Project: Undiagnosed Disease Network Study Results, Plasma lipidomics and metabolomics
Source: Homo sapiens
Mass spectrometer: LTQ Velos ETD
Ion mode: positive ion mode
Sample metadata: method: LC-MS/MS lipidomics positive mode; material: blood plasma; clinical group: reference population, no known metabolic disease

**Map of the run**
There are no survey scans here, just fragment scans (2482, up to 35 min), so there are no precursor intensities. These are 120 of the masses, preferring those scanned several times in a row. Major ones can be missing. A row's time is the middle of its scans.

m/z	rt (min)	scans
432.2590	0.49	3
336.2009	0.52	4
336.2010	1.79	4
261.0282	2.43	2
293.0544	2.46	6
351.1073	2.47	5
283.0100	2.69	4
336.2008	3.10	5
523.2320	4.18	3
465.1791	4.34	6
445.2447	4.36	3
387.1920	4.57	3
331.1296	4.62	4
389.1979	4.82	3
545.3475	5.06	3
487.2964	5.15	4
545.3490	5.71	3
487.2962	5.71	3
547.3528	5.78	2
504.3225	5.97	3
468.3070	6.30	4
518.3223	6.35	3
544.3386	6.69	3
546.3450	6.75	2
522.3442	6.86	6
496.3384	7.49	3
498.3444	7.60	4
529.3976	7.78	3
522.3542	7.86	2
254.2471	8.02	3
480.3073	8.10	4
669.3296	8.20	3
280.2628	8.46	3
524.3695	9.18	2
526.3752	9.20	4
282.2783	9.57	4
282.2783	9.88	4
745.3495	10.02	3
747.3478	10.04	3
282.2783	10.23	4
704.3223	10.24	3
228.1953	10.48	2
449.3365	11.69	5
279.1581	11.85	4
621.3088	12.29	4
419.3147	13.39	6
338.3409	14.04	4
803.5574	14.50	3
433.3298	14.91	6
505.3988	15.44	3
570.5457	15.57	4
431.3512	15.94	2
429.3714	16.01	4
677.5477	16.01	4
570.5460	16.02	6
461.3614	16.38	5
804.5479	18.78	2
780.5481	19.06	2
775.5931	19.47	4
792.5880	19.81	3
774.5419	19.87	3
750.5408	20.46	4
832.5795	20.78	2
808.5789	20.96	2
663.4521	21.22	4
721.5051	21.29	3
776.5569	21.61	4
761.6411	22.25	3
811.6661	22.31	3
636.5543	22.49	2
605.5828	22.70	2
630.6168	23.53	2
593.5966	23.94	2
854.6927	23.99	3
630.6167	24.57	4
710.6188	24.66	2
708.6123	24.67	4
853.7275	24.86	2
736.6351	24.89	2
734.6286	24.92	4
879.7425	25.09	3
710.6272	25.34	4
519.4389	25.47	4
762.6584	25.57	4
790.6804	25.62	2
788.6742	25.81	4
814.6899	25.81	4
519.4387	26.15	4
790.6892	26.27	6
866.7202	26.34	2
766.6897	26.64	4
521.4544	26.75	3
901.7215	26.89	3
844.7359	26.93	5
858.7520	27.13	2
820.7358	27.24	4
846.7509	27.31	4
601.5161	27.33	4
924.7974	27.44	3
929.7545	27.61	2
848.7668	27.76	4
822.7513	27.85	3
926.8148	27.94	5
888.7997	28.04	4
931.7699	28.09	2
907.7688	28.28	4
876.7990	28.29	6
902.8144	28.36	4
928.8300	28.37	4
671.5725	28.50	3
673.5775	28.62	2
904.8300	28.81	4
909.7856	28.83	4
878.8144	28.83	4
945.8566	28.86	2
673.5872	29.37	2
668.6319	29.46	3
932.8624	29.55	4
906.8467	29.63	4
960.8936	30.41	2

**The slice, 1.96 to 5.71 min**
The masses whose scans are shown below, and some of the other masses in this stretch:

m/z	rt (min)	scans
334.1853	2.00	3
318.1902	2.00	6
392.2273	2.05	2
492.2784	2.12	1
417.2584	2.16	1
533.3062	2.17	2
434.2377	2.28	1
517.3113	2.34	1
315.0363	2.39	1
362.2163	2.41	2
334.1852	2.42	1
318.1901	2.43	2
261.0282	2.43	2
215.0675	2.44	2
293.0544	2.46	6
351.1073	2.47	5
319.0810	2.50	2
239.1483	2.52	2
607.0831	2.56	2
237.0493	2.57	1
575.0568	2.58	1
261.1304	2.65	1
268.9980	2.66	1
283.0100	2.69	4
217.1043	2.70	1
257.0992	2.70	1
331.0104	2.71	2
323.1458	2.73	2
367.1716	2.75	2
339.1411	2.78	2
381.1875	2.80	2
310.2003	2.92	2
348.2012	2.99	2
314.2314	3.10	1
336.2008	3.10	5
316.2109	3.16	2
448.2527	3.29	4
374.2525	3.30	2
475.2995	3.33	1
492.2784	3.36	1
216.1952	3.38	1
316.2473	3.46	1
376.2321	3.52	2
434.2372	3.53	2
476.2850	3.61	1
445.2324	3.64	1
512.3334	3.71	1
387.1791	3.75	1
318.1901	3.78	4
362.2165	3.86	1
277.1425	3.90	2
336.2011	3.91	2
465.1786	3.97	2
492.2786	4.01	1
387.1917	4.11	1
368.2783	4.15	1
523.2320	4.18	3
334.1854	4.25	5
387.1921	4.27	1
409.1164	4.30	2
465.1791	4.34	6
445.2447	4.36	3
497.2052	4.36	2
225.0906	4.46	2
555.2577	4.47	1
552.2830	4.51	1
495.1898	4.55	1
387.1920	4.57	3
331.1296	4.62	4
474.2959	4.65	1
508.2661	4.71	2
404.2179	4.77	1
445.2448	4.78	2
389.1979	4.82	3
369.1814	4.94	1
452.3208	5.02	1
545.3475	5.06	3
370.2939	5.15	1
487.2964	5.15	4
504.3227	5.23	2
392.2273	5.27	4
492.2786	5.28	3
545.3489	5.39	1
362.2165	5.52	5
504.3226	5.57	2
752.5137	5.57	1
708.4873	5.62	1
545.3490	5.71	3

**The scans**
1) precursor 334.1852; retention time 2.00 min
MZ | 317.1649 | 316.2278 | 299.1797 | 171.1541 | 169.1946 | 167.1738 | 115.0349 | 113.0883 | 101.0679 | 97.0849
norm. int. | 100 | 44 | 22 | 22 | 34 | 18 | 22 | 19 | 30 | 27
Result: No annotation.

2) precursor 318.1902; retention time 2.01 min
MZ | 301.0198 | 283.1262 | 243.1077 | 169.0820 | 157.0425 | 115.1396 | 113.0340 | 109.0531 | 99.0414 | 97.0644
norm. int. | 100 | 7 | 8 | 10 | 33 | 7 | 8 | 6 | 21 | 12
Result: Ion formula C15H28NO6+; adduct and structure open. A better scan would help confirm this. Some main peaks are unassigned, so the spectrum may be mixed.

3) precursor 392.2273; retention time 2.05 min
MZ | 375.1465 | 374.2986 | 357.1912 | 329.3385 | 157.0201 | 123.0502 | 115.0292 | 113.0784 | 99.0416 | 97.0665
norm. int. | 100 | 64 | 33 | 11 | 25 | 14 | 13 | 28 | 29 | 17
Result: Losses from the precursor: H2O + NH3 to 357.1912.

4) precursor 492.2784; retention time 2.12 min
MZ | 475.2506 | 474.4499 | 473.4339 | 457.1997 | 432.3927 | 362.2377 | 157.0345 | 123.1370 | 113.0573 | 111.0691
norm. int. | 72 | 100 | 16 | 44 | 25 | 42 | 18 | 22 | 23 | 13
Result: Ion formula C23H42NO10+; adduct and structure open. A better scan would help confirm this.

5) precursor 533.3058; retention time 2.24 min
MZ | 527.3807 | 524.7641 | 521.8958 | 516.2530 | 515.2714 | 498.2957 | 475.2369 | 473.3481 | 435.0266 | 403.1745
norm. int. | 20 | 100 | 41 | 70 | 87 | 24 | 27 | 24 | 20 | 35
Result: Best ion formula, uncertain: C28H46NaO8+. A better scan would help confirm this. Some main peaks are unassigned, so the spectrum may be mixed.

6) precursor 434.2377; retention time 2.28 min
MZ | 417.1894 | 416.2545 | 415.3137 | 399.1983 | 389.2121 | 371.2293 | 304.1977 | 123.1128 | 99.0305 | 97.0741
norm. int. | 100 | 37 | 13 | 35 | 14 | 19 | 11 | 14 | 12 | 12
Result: Best ion formula, uncertain: C20H36NO9+. A better scan would help confirm this.

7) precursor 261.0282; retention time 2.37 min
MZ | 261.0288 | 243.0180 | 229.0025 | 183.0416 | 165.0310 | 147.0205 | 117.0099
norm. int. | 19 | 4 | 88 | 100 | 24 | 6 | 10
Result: Likely metal adduct ion.

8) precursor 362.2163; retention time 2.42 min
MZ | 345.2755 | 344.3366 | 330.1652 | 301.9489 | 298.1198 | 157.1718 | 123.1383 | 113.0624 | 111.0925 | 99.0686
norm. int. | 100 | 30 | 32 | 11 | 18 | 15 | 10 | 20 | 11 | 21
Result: Ion formula C17H32NO7+; adduct and structure open. A better scan would help confirm this. Some main peaks are unassigned, so the spectrum may be mixed.

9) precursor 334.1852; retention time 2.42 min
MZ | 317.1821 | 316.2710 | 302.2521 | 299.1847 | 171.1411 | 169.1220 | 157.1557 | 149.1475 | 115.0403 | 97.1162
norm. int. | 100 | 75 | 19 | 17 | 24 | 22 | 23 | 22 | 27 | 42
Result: Ion formula C15H28NO7+; adduct and structure open. A better scan would help confirm this.

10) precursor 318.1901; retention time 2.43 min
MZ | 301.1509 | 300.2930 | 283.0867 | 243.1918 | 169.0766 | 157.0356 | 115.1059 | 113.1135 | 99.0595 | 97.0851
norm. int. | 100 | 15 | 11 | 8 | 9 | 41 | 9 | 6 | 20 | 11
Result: Ion formula C15H28NO6+; adduct and structure open. A better scan would help confirm this.

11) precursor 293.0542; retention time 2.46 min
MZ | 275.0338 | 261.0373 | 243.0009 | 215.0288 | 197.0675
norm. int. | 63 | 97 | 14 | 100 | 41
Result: Likely inorganic or metal-containing ion. A better scan would help confirm this.

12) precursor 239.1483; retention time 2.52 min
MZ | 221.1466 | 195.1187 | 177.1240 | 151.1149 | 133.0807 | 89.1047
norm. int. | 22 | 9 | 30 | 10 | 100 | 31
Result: Ion formula C10H23O6+; adduct and structure open. A better scan would help confirm this. Some main peaks are unassigned, so the spectrum may be mixed.

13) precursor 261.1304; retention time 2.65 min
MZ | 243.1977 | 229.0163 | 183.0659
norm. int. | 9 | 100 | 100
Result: Ion formula C10H22NaO6+; adduct and structure open. Another ion of the same compound would help confirm this. Some main peaks are unassigned, so the spectrum may be mixed.

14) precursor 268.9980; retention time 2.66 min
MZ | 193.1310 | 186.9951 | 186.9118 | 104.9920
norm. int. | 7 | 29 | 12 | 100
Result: Best ion formula, uncertain: C10H7Cl2N4O+. A better scan would help confirm this. Some main peaks are unassigned, so the spectrum may be mixed.

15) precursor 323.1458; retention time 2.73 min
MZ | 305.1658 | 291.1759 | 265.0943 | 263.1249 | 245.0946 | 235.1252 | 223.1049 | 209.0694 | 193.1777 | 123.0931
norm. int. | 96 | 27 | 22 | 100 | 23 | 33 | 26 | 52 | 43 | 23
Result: Best ion formula, uncertain: C15H24NaO6+. A better scan would help confirm this.

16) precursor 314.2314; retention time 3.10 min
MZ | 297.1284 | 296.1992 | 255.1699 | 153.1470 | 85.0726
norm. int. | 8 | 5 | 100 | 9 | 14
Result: Best ion formula, uncertain: C17H32NO4+. A better scan would help confirm this.

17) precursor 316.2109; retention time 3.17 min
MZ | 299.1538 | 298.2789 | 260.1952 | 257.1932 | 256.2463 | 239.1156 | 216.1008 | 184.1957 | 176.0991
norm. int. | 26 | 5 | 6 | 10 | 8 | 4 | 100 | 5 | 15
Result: Best ion formula, uncertain: C16H30NO5+. A better scan would help confirm this.

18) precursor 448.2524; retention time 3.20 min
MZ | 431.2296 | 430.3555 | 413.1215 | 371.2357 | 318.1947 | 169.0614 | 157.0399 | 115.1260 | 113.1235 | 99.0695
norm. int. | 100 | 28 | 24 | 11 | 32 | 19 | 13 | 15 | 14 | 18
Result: Best ion formula, uncertain: C21H38NO9+. A better scan would help confirm this.

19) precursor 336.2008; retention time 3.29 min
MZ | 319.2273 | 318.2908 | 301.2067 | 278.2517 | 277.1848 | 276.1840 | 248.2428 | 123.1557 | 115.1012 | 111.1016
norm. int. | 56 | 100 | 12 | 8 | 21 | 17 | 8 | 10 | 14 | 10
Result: Best ion formula, uncertain: C15H30NO7+. A better scan would help confirm this.

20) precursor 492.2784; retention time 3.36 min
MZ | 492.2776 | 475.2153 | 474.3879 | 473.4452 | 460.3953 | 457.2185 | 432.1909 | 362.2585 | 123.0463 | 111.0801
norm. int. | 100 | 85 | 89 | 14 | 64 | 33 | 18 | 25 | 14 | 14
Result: Ion formula C23H42NO10+; adduct and structure open. A better scan would help confirm this. Some main peaks are unassigned, so the spectrum may be mixed.

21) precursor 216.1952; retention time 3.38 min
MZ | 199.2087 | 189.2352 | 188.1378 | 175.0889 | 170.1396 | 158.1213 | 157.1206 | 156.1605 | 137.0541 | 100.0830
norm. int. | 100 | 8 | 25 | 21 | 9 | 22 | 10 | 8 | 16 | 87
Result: Best ion formula, uncertain: C12H26NO2+. A better scan would help confirm this.

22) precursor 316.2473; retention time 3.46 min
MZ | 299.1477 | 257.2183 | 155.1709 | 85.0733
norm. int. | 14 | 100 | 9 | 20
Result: Best ion formula, uncertain: C17H34NO4+. A better scan would help confirm this.

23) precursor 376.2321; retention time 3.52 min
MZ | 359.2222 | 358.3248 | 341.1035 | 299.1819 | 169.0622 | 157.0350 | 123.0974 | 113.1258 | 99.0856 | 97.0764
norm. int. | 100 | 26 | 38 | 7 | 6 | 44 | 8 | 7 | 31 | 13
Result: Best ion formula, uncertain: C18H34NO7+. A better scan would help confirm this. Some main peaks are unassigned, so the spectrum may be mixed.

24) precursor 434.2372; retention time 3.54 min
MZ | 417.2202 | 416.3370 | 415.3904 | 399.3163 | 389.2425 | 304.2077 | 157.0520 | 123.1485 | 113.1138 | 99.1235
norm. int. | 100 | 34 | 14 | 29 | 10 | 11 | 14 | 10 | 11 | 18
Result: Best ion formula, uncertain: C20H36NO9+. A better scan would help confirm this. Some main peaks are unassigned, so the spectrum may be mixed.

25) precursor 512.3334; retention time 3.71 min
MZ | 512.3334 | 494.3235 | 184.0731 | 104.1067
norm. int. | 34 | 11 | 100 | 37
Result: A weak lead: LPC 16:0;O, C24H50NO8P, [M+H]+.
Assigned peaks:
m/z 104.1067 C5H14NO+
m/z 184.0731 C5H15NO4P+
m/z 494.3235 C24H49NO7P+ (loss of H2O)
m/z 512.3334 C24H51NO8P+ (precursor)

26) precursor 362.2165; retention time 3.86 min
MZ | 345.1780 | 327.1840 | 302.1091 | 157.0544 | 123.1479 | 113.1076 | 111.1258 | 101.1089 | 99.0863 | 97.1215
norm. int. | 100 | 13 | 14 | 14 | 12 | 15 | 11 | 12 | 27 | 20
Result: Ion formula C17H32NO7+; adduct and structure open. A better scan would help confirm this.

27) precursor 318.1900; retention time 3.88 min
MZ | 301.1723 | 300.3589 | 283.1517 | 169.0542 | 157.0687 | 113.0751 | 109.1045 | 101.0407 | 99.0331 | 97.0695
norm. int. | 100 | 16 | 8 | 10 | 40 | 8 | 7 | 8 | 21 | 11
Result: Ion formula C15H28NO6+; adduct and structure open. A better scan would help confirm this. Some main peaks are unassigned, so the spectrum may be mixed.

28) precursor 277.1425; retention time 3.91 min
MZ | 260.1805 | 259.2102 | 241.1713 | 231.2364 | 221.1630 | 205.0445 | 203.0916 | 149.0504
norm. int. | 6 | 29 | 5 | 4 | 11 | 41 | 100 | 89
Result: Best ion formula, uncertain: C16H21O4+. A better scan would help confirm this. Some main peaks are unassigned, so the spectrum may be mixed.

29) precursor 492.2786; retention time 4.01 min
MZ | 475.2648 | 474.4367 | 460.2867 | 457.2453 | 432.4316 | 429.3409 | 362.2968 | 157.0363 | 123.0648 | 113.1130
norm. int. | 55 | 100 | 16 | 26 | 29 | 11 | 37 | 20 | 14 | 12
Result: Ion formula C23H42NO10+; adduct and structure open. A better scan would help confirm this.

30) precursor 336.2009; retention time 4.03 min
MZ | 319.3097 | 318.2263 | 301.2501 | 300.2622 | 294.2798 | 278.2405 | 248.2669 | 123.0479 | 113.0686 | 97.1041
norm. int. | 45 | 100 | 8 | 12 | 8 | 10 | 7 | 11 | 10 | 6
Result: Best ion formula, uncertain: C15H30NO7+. Another ion of the same compound would help confirm this.

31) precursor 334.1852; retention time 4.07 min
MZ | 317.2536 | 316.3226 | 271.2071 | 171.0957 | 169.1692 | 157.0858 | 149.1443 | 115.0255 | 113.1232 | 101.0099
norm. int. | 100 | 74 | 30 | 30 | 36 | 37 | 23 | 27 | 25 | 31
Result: Ion formula C15H28NO7+; adduct and structure open. A better scan would help confirm this.

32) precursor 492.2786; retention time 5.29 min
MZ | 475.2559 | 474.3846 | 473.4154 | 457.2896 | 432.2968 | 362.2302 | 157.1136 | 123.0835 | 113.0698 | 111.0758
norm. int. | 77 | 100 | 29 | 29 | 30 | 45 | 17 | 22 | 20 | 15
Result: Ion formula C23H42NO10+; adduct and structure open. A better scan would help confirm this.

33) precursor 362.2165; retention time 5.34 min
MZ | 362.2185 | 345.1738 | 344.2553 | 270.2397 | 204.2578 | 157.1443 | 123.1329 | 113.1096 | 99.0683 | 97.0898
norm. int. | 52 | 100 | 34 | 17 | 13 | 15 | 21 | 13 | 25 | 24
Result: Ion formula C17H32NO7+; adduct and structure open. A better scan would help confirm this.

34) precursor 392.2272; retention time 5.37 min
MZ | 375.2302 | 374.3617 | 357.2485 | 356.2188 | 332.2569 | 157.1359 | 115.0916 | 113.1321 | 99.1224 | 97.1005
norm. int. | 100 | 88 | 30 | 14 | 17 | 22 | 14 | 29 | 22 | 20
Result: Best ion formula, uncertain: C18H34NO8+. A better scan would help confirm this.

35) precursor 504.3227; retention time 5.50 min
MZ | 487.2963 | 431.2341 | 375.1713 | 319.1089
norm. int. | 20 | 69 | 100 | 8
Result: Best ion formula, uncertain: C29H47NO4P+.
Assigned peaks:
m/z 319.1089 C17H20O4P+ (loss of C12H27N)
m/z 375.1713 C21H28O4P+ (loss of C8H19N)
m/z 431.2341 C25H36O4P+ (loss of C4H11N)
m/z 487.2963 C29H44O4P+ (loss of NH3)
Candidates for C29H43O4P [M+NH4]+, with the chance of each:
0.47 CC(C)(C)c1cc2c(c(C(C)(C)C)c1)OP(=O)(O)Oc1c(cc(C(C)(C)C)cc1C(C)(C)C)C2
0.53 not listed

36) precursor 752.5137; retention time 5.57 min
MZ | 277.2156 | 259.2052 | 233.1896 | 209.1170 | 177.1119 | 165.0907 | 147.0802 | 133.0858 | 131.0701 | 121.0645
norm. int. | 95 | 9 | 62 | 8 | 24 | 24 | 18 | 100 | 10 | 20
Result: [M+NH4]+ of C38H70O13; a weak lead is CC(C)(C)CC(C)(C)c1ccc(OCCOCCOCCOCCOCCOCCOCCOCCOCCOCCOCCOCCO)cc1 or something close to it.
Assigned peaks:
m/z 121.0645 C8H9O+
m/z 131.0701 C6H11O3+
m/z 133.0858 C6H13O3+
m/z 147.0802 C10H11O+
m/z 165.0907 C10H13O2+
m/z 177.1119 C8H17O4+
m/z 209.1170 C12H17O3+
m/z 233.1896 C16H25O+
m/z 259.2052 C18H27O+
m/z 277.2156 C18H29O2+
Candidates for C38H70O13 [M+NH4]+, with the chance of each:
0.42 CC(C)(C)CC(C)(C)c1ccc(OCCOCCOCCOCCOCCOCCOCCOCCOCCOCCOCCOCCO)cc1
0.17 CCCCCCCCc1ccc(OCCOCCOCCOCCOCCOCCOCCOCCOCCOCCOCCOCCO)cc1
0.41 not listed

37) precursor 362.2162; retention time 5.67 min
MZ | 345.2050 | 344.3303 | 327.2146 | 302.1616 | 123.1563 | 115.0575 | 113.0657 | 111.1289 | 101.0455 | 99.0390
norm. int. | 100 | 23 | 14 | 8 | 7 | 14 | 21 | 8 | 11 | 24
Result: Ion formula C17H32NO7+; adduct and structure open. A better scan would help confirm this. Some main peaks are unassigned, so the spectrum may be mixed.

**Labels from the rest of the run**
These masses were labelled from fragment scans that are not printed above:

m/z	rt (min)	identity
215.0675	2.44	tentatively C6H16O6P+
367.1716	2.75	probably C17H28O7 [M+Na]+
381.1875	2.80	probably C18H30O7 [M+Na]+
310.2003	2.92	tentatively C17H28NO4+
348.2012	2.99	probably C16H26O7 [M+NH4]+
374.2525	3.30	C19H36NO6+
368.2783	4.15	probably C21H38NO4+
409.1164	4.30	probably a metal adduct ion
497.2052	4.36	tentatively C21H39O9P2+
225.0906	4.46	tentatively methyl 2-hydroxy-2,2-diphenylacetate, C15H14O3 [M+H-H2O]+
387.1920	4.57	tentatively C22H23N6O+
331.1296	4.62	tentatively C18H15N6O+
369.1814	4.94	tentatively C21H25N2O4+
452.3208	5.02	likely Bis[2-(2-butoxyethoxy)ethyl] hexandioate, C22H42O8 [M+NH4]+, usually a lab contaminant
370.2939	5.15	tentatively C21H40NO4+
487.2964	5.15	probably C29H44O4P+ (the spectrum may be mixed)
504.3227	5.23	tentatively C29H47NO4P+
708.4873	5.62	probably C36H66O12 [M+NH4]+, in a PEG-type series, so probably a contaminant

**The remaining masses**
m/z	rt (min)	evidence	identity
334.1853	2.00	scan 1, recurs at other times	not assigned (perhaps background, or a peak's tail)
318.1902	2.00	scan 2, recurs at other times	probably C15H28NO6+ (the spectrum may be mixed) (perhaps background, or a peak's tail)
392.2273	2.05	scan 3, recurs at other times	not assigned (perhaps background, or a peak's tail)
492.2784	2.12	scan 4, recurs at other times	probably C23H42NO10+ (perhaps background, or a peak's tail)
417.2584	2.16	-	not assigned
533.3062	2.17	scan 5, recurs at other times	tentatively C28H46NaO8+ (the spectrum may be mixed) (perhaps background, or a peak's tail)
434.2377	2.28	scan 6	tentatively C20H36NO9+
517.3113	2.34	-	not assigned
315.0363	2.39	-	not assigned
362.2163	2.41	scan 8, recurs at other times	probably C17H32NO7+ (the spectrum may be mixed) (perhaps background, or a peak's tail)
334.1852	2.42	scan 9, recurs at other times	probably C15H28NO7+ (perhaps background, or a peak's tail)
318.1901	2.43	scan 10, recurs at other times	probably C15H28NO6+ (perhaps background, or a peak's tail)
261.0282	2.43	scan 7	probably a metal adduct ion
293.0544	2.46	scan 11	probably an inorganic or metal-containing ion
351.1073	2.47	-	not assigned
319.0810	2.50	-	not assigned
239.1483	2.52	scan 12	probably C10H23O6+ (the spectrum may be mixed)
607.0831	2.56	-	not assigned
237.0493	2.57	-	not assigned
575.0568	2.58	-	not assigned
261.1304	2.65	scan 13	probably C10H22NaO6+ (the spectrum may be mixed)
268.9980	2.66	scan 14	tentatively C10H7Cl2N4O+ (the spectrum may be mixed)
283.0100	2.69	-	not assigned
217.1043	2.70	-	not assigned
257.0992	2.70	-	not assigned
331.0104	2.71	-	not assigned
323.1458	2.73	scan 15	tentatively C15H24NaO6+
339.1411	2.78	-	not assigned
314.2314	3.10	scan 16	tentatively C17H32NO4+
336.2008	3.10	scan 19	tentatively C15H30NO7+
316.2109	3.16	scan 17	tentatively C16H30NO5+
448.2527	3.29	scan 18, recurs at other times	tentatively C21H38NO9+ (perhaps background, or a peak's tail)
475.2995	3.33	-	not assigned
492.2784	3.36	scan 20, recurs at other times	probably C23H42NO10+ (the spectrum may be mixed) (perhaps background, or a peak's tail)
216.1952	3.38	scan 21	tentatively C12H26NO2+
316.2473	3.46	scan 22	tentatively C17H34NO4+
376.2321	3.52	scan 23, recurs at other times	tentatively C18H34NO7+ (the spectrum may be mixed) (perhaps background, or a peak's tail)
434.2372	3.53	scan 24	tentatively C20H36NO9+ (the spectrum may be mixed)
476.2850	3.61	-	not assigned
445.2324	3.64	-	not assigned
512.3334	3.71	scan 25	tentatively LPC 16:0;O, C24H50NO8P [M+H]+
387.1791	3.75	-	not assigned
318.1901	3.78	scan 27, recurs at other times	probably C15H28NO6+ (the spectrum may be mixed) (perhaps background, or a peak's tail)
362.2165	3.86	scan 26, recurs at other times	probably C17H32NO7+ (perhaps background, or a peak's tail)
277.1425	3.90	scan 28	tentatively C16H21O4+ (the spectrum may be mixed)
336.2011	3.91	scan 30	tentatively C15H30NO7+
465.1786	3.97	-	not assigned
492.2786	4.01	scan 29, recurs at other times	probably C23H42NO10+ (perhaps background, or a peak's tail)
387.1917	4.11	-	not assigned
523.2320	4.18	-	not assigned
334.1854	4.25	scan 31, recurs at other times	probably C15H28NO7+ (perhaps background, or a peak's tail)
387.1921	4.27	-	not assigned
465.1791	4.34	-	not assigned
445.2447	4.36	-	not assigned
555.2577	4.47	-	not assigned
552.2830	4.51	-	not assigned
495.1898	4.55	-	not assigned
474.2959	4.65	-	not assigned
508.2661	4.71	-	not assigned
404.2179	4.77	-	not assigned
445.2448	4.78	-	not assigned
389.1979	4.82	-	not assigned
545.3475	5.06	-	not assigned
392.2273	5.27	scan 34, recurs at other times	tentatively C18H34NO8+ (perhaps background, or a peak's tail)
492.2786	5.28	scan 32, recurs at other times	probably C23H42NO10+ (perhaps background, or a peak's tail)
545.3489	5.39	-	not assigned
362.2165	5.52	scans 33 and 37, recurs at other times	probably C17H32NO7+ (perhaps background, or a peak's tail)
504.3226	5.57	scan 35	tentatively C29H47NO4P+
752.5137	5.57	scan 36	tentatively CC(C)(C)CC(C)(C)c1ccc(OCCOCCOCCOCCOCCOCCOCCOCCOCCOCCOCCOCCO)cc1 or an isomer, C38H70O13 [M+NH4]+, usually a lab contaminant
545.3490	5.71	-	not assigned